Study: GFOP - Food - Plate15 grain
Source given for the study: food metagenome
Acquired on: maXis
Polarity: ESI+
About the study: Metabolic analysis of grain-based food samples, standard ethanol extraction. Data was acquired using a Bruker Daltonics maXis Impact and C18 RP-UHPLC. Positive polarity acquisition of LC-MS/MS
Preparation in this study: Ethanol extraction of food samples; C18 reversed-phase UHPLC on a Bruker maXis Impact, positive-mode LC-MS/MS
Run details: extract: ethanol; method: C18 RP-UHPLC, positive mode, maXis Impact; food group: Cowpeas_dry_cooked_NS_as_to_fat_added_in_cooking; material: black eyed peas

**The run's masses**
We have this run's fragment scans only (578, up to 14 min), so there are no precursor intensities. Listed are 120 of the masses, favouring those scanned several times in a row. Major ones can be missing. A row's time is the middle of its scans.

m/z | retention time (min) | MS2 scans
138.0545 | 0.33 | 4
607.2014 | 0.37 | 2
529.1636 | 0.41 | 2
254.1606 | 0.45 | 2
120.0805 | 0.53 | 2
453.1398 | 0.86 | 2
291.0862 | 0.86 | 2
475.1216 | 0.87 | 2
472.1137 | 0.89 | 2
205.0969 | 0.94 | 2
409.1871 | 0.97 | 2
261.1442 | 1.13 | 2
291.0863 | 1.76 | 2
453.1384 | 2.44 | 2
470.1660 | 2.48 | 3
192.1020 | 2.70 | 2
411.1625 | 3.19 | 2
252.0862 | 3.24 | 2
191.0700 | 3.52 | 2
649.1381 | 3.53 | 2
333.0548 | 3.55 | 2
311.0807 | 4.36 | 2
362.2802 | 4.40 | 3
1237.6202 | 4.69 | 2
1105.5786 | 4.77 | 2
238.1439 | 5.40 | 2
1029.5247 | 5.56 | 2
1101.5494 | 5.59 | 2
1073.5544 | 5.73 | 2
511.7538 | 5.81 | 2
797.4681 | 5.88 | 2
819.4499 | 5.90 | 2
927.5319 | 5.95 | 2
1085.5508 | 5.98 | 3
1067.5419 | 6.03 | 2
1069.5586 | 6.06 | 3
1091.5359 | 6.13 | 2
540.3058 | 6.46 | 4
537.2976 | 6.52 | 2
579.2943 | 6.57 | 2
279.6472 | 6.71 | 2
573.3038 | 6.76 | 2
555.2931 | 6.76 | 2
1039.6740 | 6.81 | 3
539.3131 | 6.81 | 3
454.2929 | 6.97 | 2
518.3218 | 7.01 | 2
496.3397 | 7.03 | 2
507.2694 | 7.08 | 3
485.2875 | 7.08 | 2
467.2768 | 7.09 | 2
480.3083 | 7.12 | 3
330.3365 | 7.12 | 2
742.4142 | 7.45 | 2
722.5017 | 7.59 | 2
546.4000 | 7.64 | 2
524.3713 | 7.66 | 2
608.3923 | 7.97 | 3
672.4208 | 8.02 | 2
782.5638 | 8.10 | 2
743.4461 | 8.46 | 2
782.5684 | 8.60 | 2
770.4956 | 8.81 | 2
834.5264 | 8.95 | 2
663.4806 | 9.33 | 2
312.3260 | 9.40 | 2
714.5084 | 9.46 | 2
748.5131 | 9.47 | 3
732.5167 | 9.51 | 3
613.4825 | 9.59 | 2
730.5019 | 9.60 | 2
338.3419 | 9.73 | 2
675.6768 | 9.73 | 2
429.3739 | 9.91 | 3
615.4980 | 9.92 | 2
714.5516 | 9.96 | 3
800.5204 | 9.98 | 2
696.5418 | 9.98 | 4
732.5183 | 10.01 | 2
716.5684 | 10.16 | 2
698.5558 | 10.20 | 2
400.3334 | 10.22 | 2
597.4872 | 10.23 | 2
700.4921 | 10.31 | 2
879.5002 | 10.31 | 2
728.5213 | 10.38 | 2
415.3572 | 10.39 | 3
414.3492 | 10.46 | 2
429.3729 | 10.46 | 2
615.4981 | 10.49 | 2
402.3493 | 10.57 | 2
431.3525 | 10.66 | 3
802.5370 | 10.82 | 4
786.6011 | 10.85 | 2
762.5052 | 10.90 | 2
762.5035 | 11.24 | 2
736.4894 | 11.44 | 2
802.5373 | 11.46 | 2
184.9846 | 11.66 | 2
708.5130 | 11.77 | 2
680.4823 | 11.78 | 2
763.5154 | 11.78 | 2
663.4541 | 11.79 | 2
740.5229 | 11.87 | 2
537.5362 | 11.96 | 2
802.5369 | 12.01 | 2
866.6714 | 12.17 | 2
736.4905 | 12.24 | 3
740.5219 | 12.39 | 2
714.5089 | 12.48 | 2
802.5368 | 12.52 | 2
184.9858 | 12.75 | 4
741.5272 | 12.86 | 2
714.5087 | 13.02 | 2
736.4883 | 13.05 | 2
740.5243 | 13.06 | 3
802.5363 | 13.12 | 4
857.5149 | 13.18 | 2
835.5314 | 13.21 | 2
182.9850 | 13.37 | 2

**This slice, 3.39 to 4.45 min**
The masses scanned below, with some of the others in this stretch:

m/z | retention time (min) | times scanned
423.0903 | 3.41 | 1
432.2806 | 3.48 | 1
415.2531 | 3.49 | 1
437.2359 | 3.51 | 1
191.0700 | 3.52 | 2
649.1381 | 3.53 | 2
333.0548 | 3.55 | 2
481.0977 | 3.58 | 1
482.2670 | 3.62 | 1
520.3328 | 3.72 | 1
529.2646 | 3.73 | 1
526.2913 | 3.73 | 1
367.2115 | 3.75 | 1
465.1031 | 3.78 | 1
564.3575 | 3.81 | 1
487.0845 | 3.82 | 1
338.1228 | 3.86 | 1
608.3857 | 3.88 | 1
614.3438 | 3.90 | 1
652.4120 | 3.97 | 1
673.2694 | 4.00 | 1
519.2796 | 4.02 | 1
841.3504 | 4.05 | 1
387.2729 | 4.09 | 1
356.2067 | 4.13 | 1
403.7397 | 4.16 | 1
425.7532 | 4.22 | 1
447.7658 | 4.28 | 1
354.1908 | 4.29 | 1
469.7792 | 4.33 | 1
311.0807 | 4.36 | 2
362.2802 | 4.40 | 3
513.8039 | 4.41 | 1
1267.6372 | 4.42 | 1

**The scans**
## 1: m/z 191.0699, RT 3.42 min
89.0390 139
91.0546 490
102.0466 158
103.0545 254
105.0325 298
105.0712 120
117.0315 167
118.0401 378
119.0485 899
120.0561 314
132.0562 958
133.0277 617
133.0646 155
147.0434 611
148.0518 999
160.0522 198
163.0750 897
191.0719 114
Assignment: The ion is C11H11O3+.
Fragment ions:
191.0719 C11H11O3+ (precursor)
163.0750 C10H11O2+ (loss of CO)
160.0522 C10H8O2+•
148.0518 C9H8O2+•
147.0434 C9H7O2+ (loss of C2H4O)
133.0646 C9H9O+ (loss of C2H2O2)
133.0277 C8H5O2+ (loss of C3H6O)
132.0562 C9H8O+•
120.0561 C8H8O+•
119.0485 C8H7O+ (loss of C3H4O2)
105.0325 C7H5O+ (loss of C4H6O2)
103.0545 C8H7+ (loss of C3H4O3)
102.0466 C8H6+•
91.0546 C7H7+ (loss of C4H4O3)
89.0390 C7H5+ (loss of C4H6O3)

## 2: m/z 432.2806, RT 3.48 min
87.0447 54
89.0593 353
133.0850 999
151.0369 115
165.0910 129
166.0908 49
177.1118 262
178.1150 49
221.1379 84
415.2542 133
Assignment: [M+NH4]+ of C18H38O10, probably Nonaethylene glycol, OCCOCCOCCOCCOCCOCCOCCOCCOCCO. Likely class: Organooxygen compounds.
Ranked candidates for C18H38O10 [M+NH4]+:
85% Nonaethylene glycol, OCCOCCOCCOCCOCCOCCOCCOCCOCCO
15% not listed
Fragment ions:
415.2542 C18H39O10+ (loss of NH3)
221.1379 C10H21O5+ from *CCOCCOCCOCCOCCO
177.1118 C8H17O4+ from *CCOCCOCCOCCO
165.0910 C10H13O2+
133.0850 C6H13O3+ from *CCOCCOCCO
89.0593 C4H9O2+ from *CCOCCO
87.0447 C4H7O2+

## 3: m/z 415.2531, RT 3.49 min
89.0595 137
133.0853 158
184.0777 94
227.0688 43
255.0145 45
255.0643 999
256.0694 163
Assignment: Comes out with scan 2, and the two masses fit one molecule, C18H38O10, as [M+NH4]+ there and [M+H]+ here. So this ion is probably C18H39O10+.

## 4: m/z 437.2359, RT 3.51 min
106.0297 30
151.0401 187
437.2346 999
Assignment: Comes out with scan 2, and together they fit one molecule, C18H38O10, as [M+NH4]+ there and [M+Na]+ here. So this ion is probably C18H38NaO10+.

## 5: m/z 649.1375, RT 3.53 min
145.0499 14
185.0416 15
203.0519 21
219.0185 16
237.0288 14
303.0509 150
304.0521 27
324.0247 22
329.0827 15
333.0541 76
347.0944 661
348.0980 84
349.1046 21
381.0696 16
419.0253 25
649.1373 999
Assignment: Ion C27H30NaO17+, likely [M+Na]+ of C27H30O17; structure open. Likely class: Flavonoids.
Ranked candidates for C27H30O17 [M+Na]+:
10% Quercetin 3-gentiobioside, O=c1c(OC2OC(COC3OC(CO)C(O)C(O)C3O)C(O)C(O)C2O)c(-c2ccc(O)c(O)c2)oc2cc(O)cc(O)c12
3% Quercetin 3-O-sophoroside, O=c1c(OC2OC(CO)C(O)C(O)C2OC2OC(CO)C(O)C(O)C2O)c(-c2ccc(O)c(O)c2)oc2cc(O)cc(O)c12
87% not listed
Fragment ions:
649.1373 C27H30NaO17+ (precursor)
347.0944 C12H20NaO10+
303.0509 C15H11O7+

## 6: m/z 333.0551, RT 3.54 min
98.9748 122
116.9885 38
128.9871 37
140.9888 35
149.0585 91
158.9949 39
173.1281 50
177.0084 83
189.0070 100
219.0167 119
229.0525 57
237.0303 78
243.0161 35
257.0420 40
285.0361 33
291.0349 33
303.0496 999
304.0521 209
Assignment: Reads as metal adduct ion.

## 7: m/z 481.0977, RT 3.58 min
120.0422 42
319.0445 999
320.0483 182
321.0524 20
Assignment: Tentatively myricetin 4'-O-glucopyranoside, O=c1c(O)c(-c2cc(O)c(OC3OC(CO)C(O)C(O)C3O)c(O)c2)oc2cc(O)cc(O)c12 or a related isomer (C21H20O13, [M+H]+). Likely class: Flavonoids.
Fragment ions:
319.0445 C15H11O8+ (loss of C6H10O5)

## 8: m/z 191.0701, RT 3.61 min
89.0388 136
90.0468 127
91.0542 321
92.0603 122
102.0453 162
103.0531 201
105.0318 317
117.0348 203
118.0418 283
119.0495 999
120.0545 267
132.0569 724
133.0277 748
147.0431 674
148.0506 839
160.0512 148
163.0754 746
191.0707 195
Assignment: The ion is C11H11O3+. Likely class: Cinnamic acids and derivatives.
Fragment ions:
191.0707 C11H11O3+ (precursor)
163.0754 C10H11O2+ (loss of CO)
160.0512 C10H8O2+•
147.0431 C9H7O2+ (loss of C2H4O)
133.0277 C8H5O2+ (loss of C3H6O)
132.0569 C9H8O+•
119.0495 C8H7O+ (loss of C3H4O2)
118.0418 C8H6O+•
103.0531 C8H7+ (loss of C3H4O3)
91.0542 C7H7+ (loss of C4H4O3)
90.0468 C7H6+•
89.0388 C7H5+ (loss of C4H6O3)

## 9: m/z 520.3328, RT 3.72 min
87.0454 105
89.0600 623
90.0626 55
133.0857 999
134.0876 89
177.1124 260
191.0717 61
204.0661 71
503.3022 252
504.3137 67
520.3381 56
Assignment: Level 2: undecaethylene glycol | C22H46O12 | [M+NH4]+ | OCCOCCOCCOCCOCCOCCOCCOCCOCCOCCOCCO. Compound class: Organic oxygen compounds > Organooxygen compounds.
Fragment ions:
520.3381 C22H50NO12+ (precursor)
177.1124 C8H17O4+ from *CCOCCOCCOCCO
133.0857 C6H13O3+ from *CCOCCOCCO
89.0600 C4H9O2+ from *CCOCCO

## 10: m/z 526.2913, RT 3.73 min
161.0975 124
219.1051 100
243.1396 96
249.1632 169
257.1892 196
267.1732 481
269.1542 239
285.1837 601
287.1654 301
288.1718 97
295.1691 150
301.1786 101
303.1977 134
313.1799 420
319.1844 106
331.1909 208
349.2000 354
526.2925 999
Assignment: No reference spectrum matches. No confident formula.

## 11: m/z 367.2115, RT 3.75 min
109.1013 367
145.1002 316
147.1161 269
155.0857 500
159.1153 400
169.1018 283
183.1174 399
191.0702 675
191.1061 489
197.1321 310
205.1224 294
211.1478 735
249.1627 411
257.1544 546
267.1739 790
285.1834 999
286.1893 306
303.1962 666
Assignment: Ion C20H31O6+, likely [M+H]+ of C20H30O6; structure open.
Fragment ions:
303.1962 C19H27O3+ (loss of CH2O2 + H2O)
285.1834 C19H25O2+
267.1739 C19H23O+
257.1544 C17H21O2+
249.1627 C19H21+
205.1224 C13H17O2+ (loss of C7H14O4)
197.1321 C15H17+
191.1061 C12H15O2+ (loss of C8H16O4)
191.0702 C11H11O3+ (loss of C9H20O3)
183.1174 C14H15+
169.1018 C13H13+
155.0857 C12H11+
147.1161 C11H15+
145.1002 C11H13+
109.1013 C8H13+

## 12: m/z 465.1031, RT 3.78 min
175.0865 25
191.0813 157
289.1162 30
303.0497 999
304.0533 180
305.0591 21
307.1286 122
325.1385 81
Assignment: The ion is C21H21O12+. Likely class: Flavonoids.
Fragment ions:
303.0497 C15H11O7+ (loss of C6H10O5)

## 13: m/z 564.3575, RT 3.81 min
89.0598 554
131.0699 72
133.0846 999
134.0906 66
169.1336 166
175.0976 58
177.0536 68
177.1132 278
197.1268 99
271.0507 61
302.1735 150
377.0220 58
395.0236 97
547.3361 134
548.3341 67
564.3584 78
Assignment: The ion is C24H54NO13+. A better scan would help confirm this.

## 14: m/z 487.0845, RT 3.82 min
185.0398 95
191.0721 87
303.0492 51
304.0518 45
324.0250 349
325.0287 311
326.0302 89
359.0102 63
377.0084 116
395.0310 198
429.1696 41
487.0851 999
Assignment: The ion is C21H20NaO12+. This ion alone may not settle the call.

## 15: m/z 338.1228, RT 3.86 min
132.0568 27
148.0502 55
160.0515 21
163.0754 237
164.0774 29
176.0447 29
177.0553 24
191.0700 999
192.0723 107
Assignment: The ion is C16H20NO7+. Likely class: Carboxylic acids and derivatives.
Fragment ions:
191.0700 C11H11O3+ (loss of C5H9NO4)
163.0754 C10H11O2+ (loss of C6H9NO5)

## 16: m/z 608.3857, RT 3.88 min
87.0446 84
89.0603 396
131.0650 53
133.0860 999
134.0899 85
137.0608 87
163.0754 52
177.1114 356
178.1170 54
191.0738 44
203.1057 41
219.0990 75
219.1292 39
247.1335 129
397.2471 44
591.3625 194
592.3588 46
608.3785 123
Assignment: HO-PEG13-OH, OCCOCCOCCOCCOCCOCCOCCOCCOCCOCCOCCOCCOCCO; C26H54O14, [M+NH4]+. No standard was run. Likely class: Organooxygen compounds.
Ranked candidates for C26H54O14 [M+NH4]+:
91% HO-PEG13-OH, OCCOCCOCCOCCOCCOCCOCCOCCOCCOCCOCCOCCOCCO
9% not listed
Fragment ions:
608.3785 C26H58NO14+ (precursor)
247.1335 C15H19O3+
203.1057 C13H15O2+
177.1114 C8H17O4+ from *CCOCCOCCOCCO
163.0754 C10H11O2+
133.0860 C6H13O3+ from *CCOCCOCCO
89.0603 C4H9O2+ from *CCOCCO
87.0446 C4H7O2+

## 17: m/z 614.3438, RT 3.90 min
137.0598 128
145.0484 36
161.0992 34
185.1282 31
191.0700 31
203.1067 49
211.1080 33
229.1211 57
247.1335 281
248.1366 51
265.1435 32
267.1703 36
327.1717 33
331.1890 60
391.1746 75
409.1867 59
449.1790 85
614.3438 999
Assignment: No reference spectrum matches. Candidate ion formulas, none certain: C33H48N3O8+ 0.28. Fragments with one fitting formula: 137.0598 C8H9O2+.

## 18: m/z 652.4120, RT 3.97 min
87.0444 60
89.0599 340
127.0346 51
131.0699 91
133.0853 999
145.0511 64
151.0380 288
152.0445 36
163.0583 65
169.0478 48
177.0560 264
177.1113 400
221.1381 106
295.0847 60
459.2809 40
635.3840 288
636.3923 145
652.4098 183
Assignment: [M+NH4]+ of C28H58O15, probably HO-PEG14-OH, OCCOCCOCCOCCOCCOCCOCCOCCOCCOCCOCCOCCOCCOCCO. Likely class: Organooxygen compounds.
Ranked candidates for C28H58O15 [M+NH4]+:
82% HO-PEG14-OH, OCCOCCOCCOCCOCCOCCOCCOCCOCCOCCOCCOCCOCCOCCO
18% not listed
Fragment ions:
652.4098 C28H62NO15+ (precursor)
635.3840 C28H59O15+ (loss of NH3)
459.2809 C20H43O11+ from *OCCOCCOCCOCCOCCOCCOCCOCCOCCOCCO
221.1381 C10H21O5+ from *CCOCCOCCOCCOCCO
177.1113 C8H17O4+ from *CCOCCOCCOCCO
151.0380 C8H7O3+
133.0853 C6H13O3+ from *CCOCCOCCO
131.0699 C6H11O3+
89.0599 C4H9O2+ from *CCOCCO
87.0444 C4H7O2+

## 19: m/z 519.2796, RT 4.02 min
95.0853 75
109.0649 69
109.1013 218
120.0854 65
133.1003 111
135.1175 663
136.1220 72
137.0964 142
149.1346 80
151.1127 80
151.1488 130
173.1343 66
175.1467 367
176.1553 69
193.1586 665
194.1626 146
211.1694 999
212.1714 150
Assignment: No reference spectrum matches. No confident formula. Fragments with one fitting formula: 137.0964 C9H13O+, 109.1013 C8H13+, 109.0649 C7H9O+, 95.0853 C7H11+.

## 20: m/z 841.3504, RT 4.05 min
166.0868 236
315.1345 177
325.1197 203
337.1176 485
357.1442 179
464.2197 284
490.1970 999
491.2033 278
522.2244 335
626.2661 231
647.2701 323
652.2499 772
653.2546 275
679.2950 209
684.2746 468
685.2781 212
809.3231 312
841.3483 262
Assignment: Tentatively COC(=O)C1C(=O)c2c([nH]c(Cc3[nH]c(C=O)c(C)c3CCOC3OC(CO)C(O)C(O)C3O)c2C)C1c1[nH]c(CC2NC(=O)C(C(O)CO)=C2C)c(C)c1CCC(=O)O or a related isomer (C41H52N4O15, [M+H]+). Likely class: Tetrapyrroles and derivatives.
Fragment ions:
841.3483 C41H53N4O15+ (precursor)
809.3231 C40H49N4O14+ (loss of CH4O)
684.2746 C34H42N3O12+ (loss of C7H11NO3)
652.2499 C33H38N3O11+ (loss of C8H15NO4)
490.1970 C27H28N3O6+
357.1442 C19H21N2O5+
337.1176 C19H17N2O4+
325.1197 C21H15N3O+•
315.1345 C17H19N2O4+
166.0868 C9H12NO2+

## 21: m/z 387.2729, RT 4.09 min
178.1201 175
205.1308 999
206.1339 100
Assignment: The ion is C20H36N4NaO2+.
Fragment ions:
205.1308 C10H18N2NaO+ (loss of C10H18N2O)
178.1201 C9H17NNaO+

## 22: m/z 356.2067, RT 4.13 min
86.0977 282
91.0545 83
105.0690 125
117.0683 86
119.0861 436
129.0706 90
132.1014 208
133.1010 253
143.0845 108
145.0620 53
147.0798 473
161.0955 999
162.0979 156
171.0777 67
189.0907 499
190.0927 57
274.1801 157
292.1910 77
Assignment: Ion C18H30NO6+, likely [M+H]+ of C18H29NO6; structure open. Likely class: Carboxylic acids and derivatives.
Fragment ions:
292.1910 C17H26NO3+ (loss of CH2O2 + H2O)
274.1801 C17H24NO2+
189.0907 C12H13O2+
161.0955 C11H13O+ (loss of C7H17NO5)
147.0798 C10H11O+
143.0845 C11H11+
133.1010 C10H13+
132.1014 C6H14NO2+
129.0706 C10H9+
119.0861 C9H11+
105.0690 C8H9+
91.0545 C7H7+

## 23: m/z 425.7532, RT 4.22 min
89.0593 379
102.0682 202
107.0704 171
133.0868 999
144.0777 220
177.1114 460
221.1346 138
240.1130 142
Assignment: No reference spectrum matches. No confident formula. Fragments with one fitting formula: 107.0704 C4H11O3+, 89.0593 C4H9O2+.

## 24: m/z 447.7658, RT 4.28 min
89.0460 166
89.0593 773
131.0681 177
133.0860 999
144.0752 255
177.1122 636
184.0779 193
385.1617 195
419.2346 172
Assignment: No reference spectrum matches. No confident formula. Fragments with one fitting formula: 133.0860 C6H13O3+, 89.0593 C4H9O2+.

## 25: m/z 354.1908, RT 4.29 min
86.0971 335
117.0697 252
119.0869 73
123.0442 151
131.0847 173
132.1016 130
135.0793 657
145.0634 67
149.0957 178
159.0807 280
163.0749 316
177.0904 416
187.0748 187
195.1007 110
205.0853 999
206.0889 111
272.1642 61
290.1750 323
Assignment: Ion C18H28NO6+, likely [M+H]+ of C18H27NO6; structure open. Likely class: Carboxylic acids and derivatives.
Fragment ions:
290.1750 C17H24NO3+ (loss of CH2O2 + H2O)
272.1642 C17H22NO2+
205.0853 C12H13O3+ (loss of C6H15NO3)
195.1007 C11H15O3+ (loss of C7H13NO3)
187.0748 C12H11O2+
177.0904 C11H13O2+ (loss of C7H15NO4)
163.0749 C10H11O2+ (loss of C8H17NO4)
159.0807 C11H11O+ (loss of C7H17NO5)
149.0957 C10H13O+
135.0793 C9H11O+
132.1016 C6H14NO2+
131.0847 C10H11+
123.0442 C7H7O2+
117.0697 C9H9+
86.0971 C5H12N+

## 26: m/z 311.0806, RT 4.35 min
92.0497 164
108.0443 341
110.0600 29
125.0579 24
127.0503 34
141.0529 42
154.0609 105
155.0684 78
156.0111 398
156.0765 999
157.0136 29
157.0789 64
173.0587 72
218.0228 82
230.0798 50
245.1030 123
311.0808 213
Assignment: [M+H]+ of C12H14N4O4S, probably Sulfadimethoxine, COc1cc(NS(=O)(=O)c2ccc(N)cc2)nc(OC)n1. Likely class: Benzene and substituted derivatives.
Ranked candidates for C12H14N4O4S [M+H]+:
79% Sulfadimethoxine, COc1cc(NS(=O)(=O)c2ccc(N)cc2)nc(OC)n1
9% sulphamoprine, COc1cc(OC)nc(NS(=O)(=O)c2ccc(N)cc2)n1
5% Sulfadoxine, COc1ncnc(NS(=O)(=O)c2ccc(N)cc2)c1OC
7% not listed
Fragment ions:
311.0808 C12H15N4O4S+ (precursor)
245.1030 C12H13N4O2+ (loss of H2O2S)
218.0228 C6H8N3O4S+ from *S(=O)(=O)Nc1cc(OC)nc(OC)n1
156.0765 C6H10N3O2+ from *Nc1cc(OC)nc(OC)n1
156.0111 C6H6NO2S+ from *S(=O)(=O)c1ccc(N)cc1
154.0609 C6H8N3O2+ from *Nc1cc(OC)nc(OC)n1
108.0443 C6H6NO+
92.0497 C6H6N+ from *c1ccc(N)cc1

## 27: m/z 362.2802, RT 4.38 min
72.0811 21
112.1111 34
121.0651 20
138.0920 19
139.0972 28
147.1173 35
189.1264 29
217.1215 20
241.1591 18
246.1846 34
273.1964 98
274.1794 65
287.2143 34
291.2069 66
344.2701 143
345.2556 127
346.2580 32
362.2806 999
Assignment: Best ion formula, uncertain: C21H36N3O2+.
Fragment ions:
362.2806 C21H36N3O2+ (precursor)
344.2701 C21H34N3O+ (loss of H2O)
291.2069 C17H27N2O2+ (loss of C4H9N)
274.1794 C17H24NO2+ (loss of C4H12N2)
273.1964 C17H25N2O+ (loss of C4H11NO)
246.1846 C16H24NO+ (loss of C5H12N2O)
217.1215 C14H17O2+ (loss of C7H19N3)
189.1264 C13H17O+ (loss of C8H19N3O)
147.1173 C11H15+
138.0920 C8H12NO+
121.0651 C8H9O+
112.1111 C7H14N+
72.0811 C4H10N+

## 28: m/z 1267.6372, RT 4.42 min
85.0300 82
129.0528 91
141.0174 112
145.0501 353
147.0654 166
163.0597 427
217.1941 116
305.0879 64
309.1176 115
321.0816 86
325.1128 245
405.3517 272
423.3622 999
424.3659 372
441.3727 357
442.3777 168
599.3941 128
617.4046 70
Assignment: Tentatively CC1OC(OC2C(OC3C(OC4CCC5(C)C(CCC6(C)C5CC=C5C7CC(C)(C)CC(OC8OC(CO)C(O)C(O)C8OC8OC(CO)C(O)C(O)C8O)C7(C)CCC56C)C4(C)CO)OC(C(=O)O)C(O)C3O)OC(CO)C(O)C2O)C(O)C(O)C1O or a related isomer (C60H98O28, [M+H]+). Likely class: Prenol lipids.
Fragment ions:
441.3727 C30H49O2+
423.3622 C30H47O+
405.3517 C30H45+
325.1128 C12H21O10+
321.0816 C12H17O10+
309.1176 C12H21O9+
217.1941 C16H25+
163.0597 C6H11O5+
147.0654 C6H11O4+
145.0501 C6H9O4+
141.0174 C6H5O4+

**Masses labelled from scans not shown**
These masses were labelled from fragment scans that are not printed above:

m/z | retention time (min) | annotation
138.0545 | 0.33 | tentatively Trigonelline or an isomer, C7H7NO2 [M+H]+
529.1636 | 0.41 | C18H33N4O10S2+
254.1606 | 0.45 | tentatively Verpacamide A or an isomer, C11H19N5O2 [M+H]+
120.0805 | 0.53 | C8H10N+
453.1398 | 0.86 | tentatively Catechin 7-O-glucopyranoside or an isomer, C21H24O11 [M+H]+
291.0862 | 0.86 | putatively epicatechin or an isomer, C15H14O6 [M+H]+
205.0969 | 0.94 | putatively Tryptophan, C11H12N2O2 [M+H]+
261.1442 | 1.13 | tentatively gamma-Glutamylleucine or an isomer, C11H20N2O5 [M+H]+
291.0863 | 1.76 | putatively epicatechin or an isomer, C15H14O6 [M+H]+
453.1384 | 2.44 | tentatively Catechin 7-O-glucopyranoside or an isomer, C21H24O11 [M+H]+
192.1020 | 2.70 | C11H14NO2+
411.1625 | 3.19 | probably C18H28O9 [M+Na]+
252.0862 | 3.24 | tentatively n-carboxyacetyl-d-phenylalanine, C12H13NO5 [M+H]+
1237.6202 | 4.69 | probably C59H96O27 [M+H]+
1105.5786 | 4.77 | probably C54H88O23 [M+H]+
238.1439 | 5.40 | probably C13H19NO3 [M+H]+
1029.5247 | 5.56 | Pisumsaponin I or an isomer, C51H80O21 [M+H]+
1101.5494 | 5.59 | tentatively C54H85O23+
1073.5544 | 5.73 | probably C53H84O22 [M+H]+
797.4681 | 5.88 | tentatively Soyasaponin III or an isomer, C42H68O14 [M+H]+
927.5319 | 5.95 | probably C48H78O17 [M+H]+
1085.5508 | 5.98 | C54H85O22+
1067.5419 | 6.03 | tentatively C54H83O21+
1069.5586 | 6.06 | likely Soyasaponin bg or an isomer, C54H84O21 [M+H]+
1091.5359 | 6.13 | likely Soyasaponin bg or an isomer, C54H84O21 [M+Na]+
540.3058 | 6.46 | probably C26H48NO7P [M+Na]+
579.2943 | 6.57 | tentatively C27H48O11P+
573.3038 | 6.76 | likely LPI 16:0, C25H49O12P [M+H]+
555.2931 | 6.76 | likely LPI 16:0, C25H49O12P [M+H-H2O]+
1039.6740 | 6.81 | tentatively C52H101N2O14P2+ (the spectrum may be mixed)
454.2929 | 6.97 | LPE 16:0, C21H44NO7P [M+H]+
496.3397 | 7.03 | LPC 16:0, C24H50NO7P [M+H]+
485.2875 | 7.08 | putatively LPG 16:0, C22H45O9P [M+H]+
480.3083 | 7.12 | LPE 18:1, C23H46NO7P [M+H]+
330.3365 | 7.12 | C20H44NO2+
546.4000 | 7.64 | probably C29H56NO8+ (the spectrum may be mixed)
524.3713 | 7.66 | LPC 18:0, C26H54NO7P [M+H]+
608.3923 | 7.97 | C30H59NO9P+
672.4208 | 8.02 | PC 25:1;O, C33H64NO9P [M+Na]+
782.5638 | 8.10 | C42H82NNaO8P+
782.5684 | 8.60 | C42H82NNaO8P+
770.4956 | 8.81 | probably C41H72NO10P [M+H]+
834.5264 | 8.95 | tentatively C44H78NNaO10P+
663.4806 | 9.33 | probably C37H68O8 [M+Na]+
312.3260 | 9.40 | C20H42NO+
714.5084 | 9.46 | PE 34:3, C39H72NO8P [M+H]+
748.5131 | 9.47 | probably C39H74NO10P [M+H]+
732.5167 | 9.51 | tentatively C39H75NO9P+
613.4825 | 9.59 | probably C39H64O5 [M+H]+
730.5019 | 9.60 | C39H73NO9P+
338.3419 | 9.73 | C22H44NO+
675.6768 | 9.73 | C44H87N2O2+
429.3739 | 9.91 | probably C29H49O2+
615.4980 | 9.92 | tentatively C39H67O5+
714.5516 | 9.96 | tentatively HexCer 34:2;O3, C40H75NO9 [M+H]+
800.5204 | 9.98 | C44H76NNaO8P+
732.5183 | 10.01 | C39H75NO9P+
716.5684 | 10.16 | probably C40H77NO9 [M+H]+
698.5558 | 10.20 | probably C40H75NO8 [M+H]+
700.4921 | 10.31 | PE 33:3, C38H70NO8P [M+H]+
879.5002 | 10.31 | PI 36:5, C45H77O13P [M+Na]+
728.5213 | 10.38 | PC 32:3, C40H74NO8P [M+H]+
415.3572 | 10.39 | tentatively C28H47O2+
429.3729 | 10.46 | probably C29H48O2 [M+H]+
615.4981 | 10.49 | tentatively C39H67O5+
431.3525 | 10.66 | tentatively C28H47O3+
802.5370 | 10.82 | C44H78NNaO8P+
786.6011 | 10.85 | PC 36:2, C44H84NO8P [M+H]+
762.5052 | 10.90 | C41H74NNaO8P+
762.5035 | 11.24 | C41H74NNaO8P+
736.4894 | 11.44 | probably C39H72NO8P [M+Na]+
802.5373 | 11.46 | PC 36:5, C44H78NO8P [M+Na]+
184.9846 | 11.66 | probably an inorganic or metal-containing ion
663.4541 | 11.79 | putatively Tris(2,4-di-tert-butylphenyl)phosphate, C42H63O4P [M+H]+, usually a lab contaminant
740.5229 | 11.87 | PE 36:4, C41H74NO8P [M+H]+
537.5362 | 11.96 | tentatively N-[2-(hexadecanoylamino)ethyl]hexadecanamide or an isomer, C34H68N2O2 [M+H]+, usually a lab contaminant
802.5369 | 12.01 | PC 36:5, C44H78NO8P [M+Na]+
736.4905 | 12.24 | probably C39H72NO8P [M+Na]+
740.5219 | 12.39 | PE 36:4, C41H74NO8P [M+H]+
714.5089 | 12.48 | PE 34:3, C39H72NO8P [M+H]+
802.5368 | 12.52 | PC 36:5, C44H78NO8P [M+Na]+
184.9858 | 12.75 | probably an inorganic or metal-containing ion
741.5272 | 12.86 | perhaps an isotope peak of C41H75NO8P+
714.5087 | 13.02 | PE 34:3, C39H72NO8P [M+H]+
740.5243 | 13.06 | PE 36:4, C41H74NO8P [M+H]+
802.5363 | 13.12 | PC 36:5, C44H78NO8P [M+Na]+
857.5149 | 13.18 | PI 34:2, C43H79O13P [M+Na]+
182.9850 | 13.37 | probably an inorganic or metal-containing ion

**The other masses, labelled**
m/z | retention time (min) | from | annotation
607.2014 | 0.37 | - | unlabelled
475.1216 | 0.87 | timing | probably [M+Na]+ of the molecule that gives 453.1398 (tentatively Catechin 7-O-glucopyranoside or an isomer)
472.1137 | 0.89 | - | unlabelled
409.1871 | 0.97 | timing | probably [2M+H]+ of the molecule that gives 205.0969 (putatively Tryptophan)
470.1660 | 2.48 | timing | probably [M+NH4]+ of the molecule that gives 453.1384 (tentatively Catechin 7-O-glucopyranoside or an isomer)
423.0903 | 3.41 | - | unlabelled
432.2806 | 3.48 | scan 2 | likely Nonaethylene glycol, C18H38O10 [M+NH4]+, usually a lab contaminant
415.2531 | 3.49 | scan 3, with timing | probably [M+H]+ of the molecule that gives 432.2806 (likely Nonaethylene glycol), usually a lab contaminant
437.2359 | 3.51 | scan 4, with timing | probably [M+Na]+ of the molecule that gives 432.2806 (likely Nonaethylene glycol), usually a lab contaminant
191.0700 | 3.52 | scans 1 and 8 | C11H11O3+
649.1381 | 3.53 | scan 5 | probably C27H30O17 [M+Na]+
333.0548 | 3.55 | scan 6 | probably a metal adduct ion
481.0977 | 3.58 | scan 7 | tentatively myricetin 4'-O-glucopyranoside or an isomer, C21H20O13 [M+H]+
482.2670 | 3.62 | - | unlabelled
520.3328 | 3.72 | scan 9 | putatively undecaethylene glycol, C22H46O12 [M+NH4]+, usually a lab contaminant
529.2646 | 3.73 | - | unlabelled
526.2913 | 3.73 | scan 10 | unlabelled
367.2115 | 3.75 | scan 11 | probably C20H30O6 [M+H]+
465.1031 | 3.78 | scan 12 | C21H21O12+
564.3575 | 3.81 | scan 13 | probably C24H54NO13+
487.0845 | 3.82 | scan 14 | probably C21H20NaO12+
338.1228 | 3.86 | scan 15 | C16H20NO7+
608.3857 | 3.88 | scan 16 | HO-PEG13-OH, C26H54O14 [M+NH4]+, usually a lab contaminant
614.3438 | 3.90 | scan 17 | unlabelled
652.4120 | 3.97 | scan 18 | likely HO-PEG14-OH, C28H58O15 [M+NH4]+, usually a lab contaminant
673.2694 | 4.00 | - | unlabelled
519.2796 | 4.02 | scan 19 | unlabelled
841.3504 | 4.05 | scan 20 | tentatively COC(=O)C1C(=O)c2c([nH]c(Cc3[nH]c(C=O)c(C)c3CCOC3OC(CO)C(O)C(O)C3O)c2C)C1c1[nH]c(CC2NC(=O)C(C(O)CO)=C2C)c(C)c1CCC(=O)O or an isomer, C41H52N4O15 [M+H]+
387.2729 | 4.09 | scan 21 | C20H36N4NaO2+
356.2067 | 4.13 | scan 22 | probably C18H29NO6 [M+H]+
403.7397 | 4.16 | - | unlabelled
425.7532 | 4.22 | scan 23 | unlabelled
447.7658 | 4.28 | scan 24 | unlabelled
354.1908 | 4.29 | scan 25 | probably C18H27NO6 [M+H]+
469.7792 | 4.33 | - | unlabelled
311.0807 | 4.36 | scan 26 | likely Sulfadimethoxine, C12H14N4O4S [M+H]+, often an added standard
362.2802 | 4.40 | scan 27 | tentatively C21H36N3O2+
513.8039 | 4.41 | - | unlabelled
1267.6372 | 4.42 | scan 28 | tentatively CC1OC(OC2C(OC3C(OC4CCC5(C)C(CCC6(C)C5CC=C5C7CC(C)(C)CC(OC8OC(CO)C(O)C(O)C8OC8OC(CO)C(O)C(O)C8O)C7(C)CCC56C)C4(C)CO)OC(C(=O)O)C(O)C3O)OC(CO)C(O)C2O)C(O)C(O)C1O or an isomer, C60H98O28 [M+H]+
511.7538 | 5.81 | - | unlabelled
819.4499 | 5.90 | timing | probably [M+Na]+ of the molecule that gives 797.4681 (tentatively Soyasaponin III or an isomer)
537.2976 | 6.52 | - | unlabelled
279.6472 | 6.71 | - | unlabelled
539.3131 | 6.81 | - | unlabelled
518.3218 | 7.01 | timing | probably [M+Na]+ of the molecule that gives 496.3397 (LPC 16:0)
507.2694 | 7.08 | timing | probably [M+Na]+ of the molecule that gives 485.2875 (putatively LPG 16:0)
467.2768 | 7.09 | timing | probably [M+H-H2O]+ of the molecule that gives 485.2875 (putatively LPG 16:0)
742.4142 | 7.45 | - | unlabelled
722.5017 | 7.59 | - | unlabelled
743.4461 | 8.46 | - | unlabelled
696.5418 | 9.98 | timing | probably [M+H-H2O]+ of the molecule that gives 714.5516 (tentatively HexCer 34:2;O3)
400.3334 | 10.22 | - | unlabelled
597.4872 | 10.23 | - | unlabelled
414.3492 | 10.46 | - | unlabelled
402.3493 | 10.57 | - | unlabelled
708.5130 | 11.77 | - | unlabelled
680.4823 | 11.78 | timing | probably [M+NH4]+ of the molecule that gives 663.4541 (putatively Tris(2,4-di-tert-butylphenyl)phosphate), usually a lab contaminant
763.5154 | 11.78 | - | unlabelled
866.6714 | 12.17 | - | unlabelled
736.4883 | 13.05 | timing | probably [M+Na]+ of the molecule that gives 714.5087 (PE 34:3)
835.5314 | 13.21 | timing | probably [M+H]+ of the molecule that gives 857.5149 (PI 34:2)

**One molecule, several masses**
- At 0.86 min, 2 masses probably come from one molecule, tentatively Catechin 7-O-glucopyranoside or an isomer (C21H24O11): 453.1398 [M+H]+ and 475.1216 [M+Na]+.
- At 0.94 min, 2 masses probably come from one molecule, putatively Tryptophan (C11H12N2O2): 205.0969 [M+H]+ and 409.1871 [2M+H]+.
- At 2.44 min, 2 masses probably come from one molecule, tentatively Catechin 7-O-glucopyranoside or an isomer (C21H24O11): 453.1384 [M+H]+ and 470.1660 [M+NH4]+.
- At 3.48 min, 3 masses probably come from one molecule, likely Nonaethylene glycol (C18H38O10), usually a lab contaminant: 432.2806 [M+NH4]+, 415.2531 [M+H]+ and 437.2359 [M+Na]+.
- At 5.88 min, 2 masses probably come from one molecule, tentatively Soyasaponin III or an isomer (C42H68O14): 797.4681 [M+H]+ and 819.4499 [M+Na]+.
- At 7.03 min, 2 masses probably come from one molecule, LPC 16:0 (C24H50NO7P): 496.3397 [M+H]+ and 518.3218 [M+Na]+.
- At 7.08 min, 3 masses probably come from one molecule, putatively LPG 16:0 (C22H45O9P): 485.2875 [M+H]+, 507.2694 [M+Na]+ and 467.2768 [M+H-H2O]+.
- At 9.96 min, 2 masses probably come from one molecule, tentatively HexCer 34:2;O3 (C40H75NO9): 714.5516 [M+H]+ and 696.5418 [M+H-H2O]+.
- At 11.79 min, 2 masses probably come from one molecule, putatively Tris(2,4-di-tert-butylphenyl)phosphate (C42H63O4P), usually a lab contaminant: 663.4541 [M+H]+ and 680.4823 [M+NH4]+.
- At 13.02 min, 2 masses probably come from one molecule, PE 34:3 (C39H72NO8P): 714.5087 [M+H]+ and 736.4883 [M+Na]+.
- At 13.18 min, 2 masses probably come from one molecule, PI 34:2 (C43H79O13P): 857.5149 [M+Na]+ and 835.5314 [M+H]+.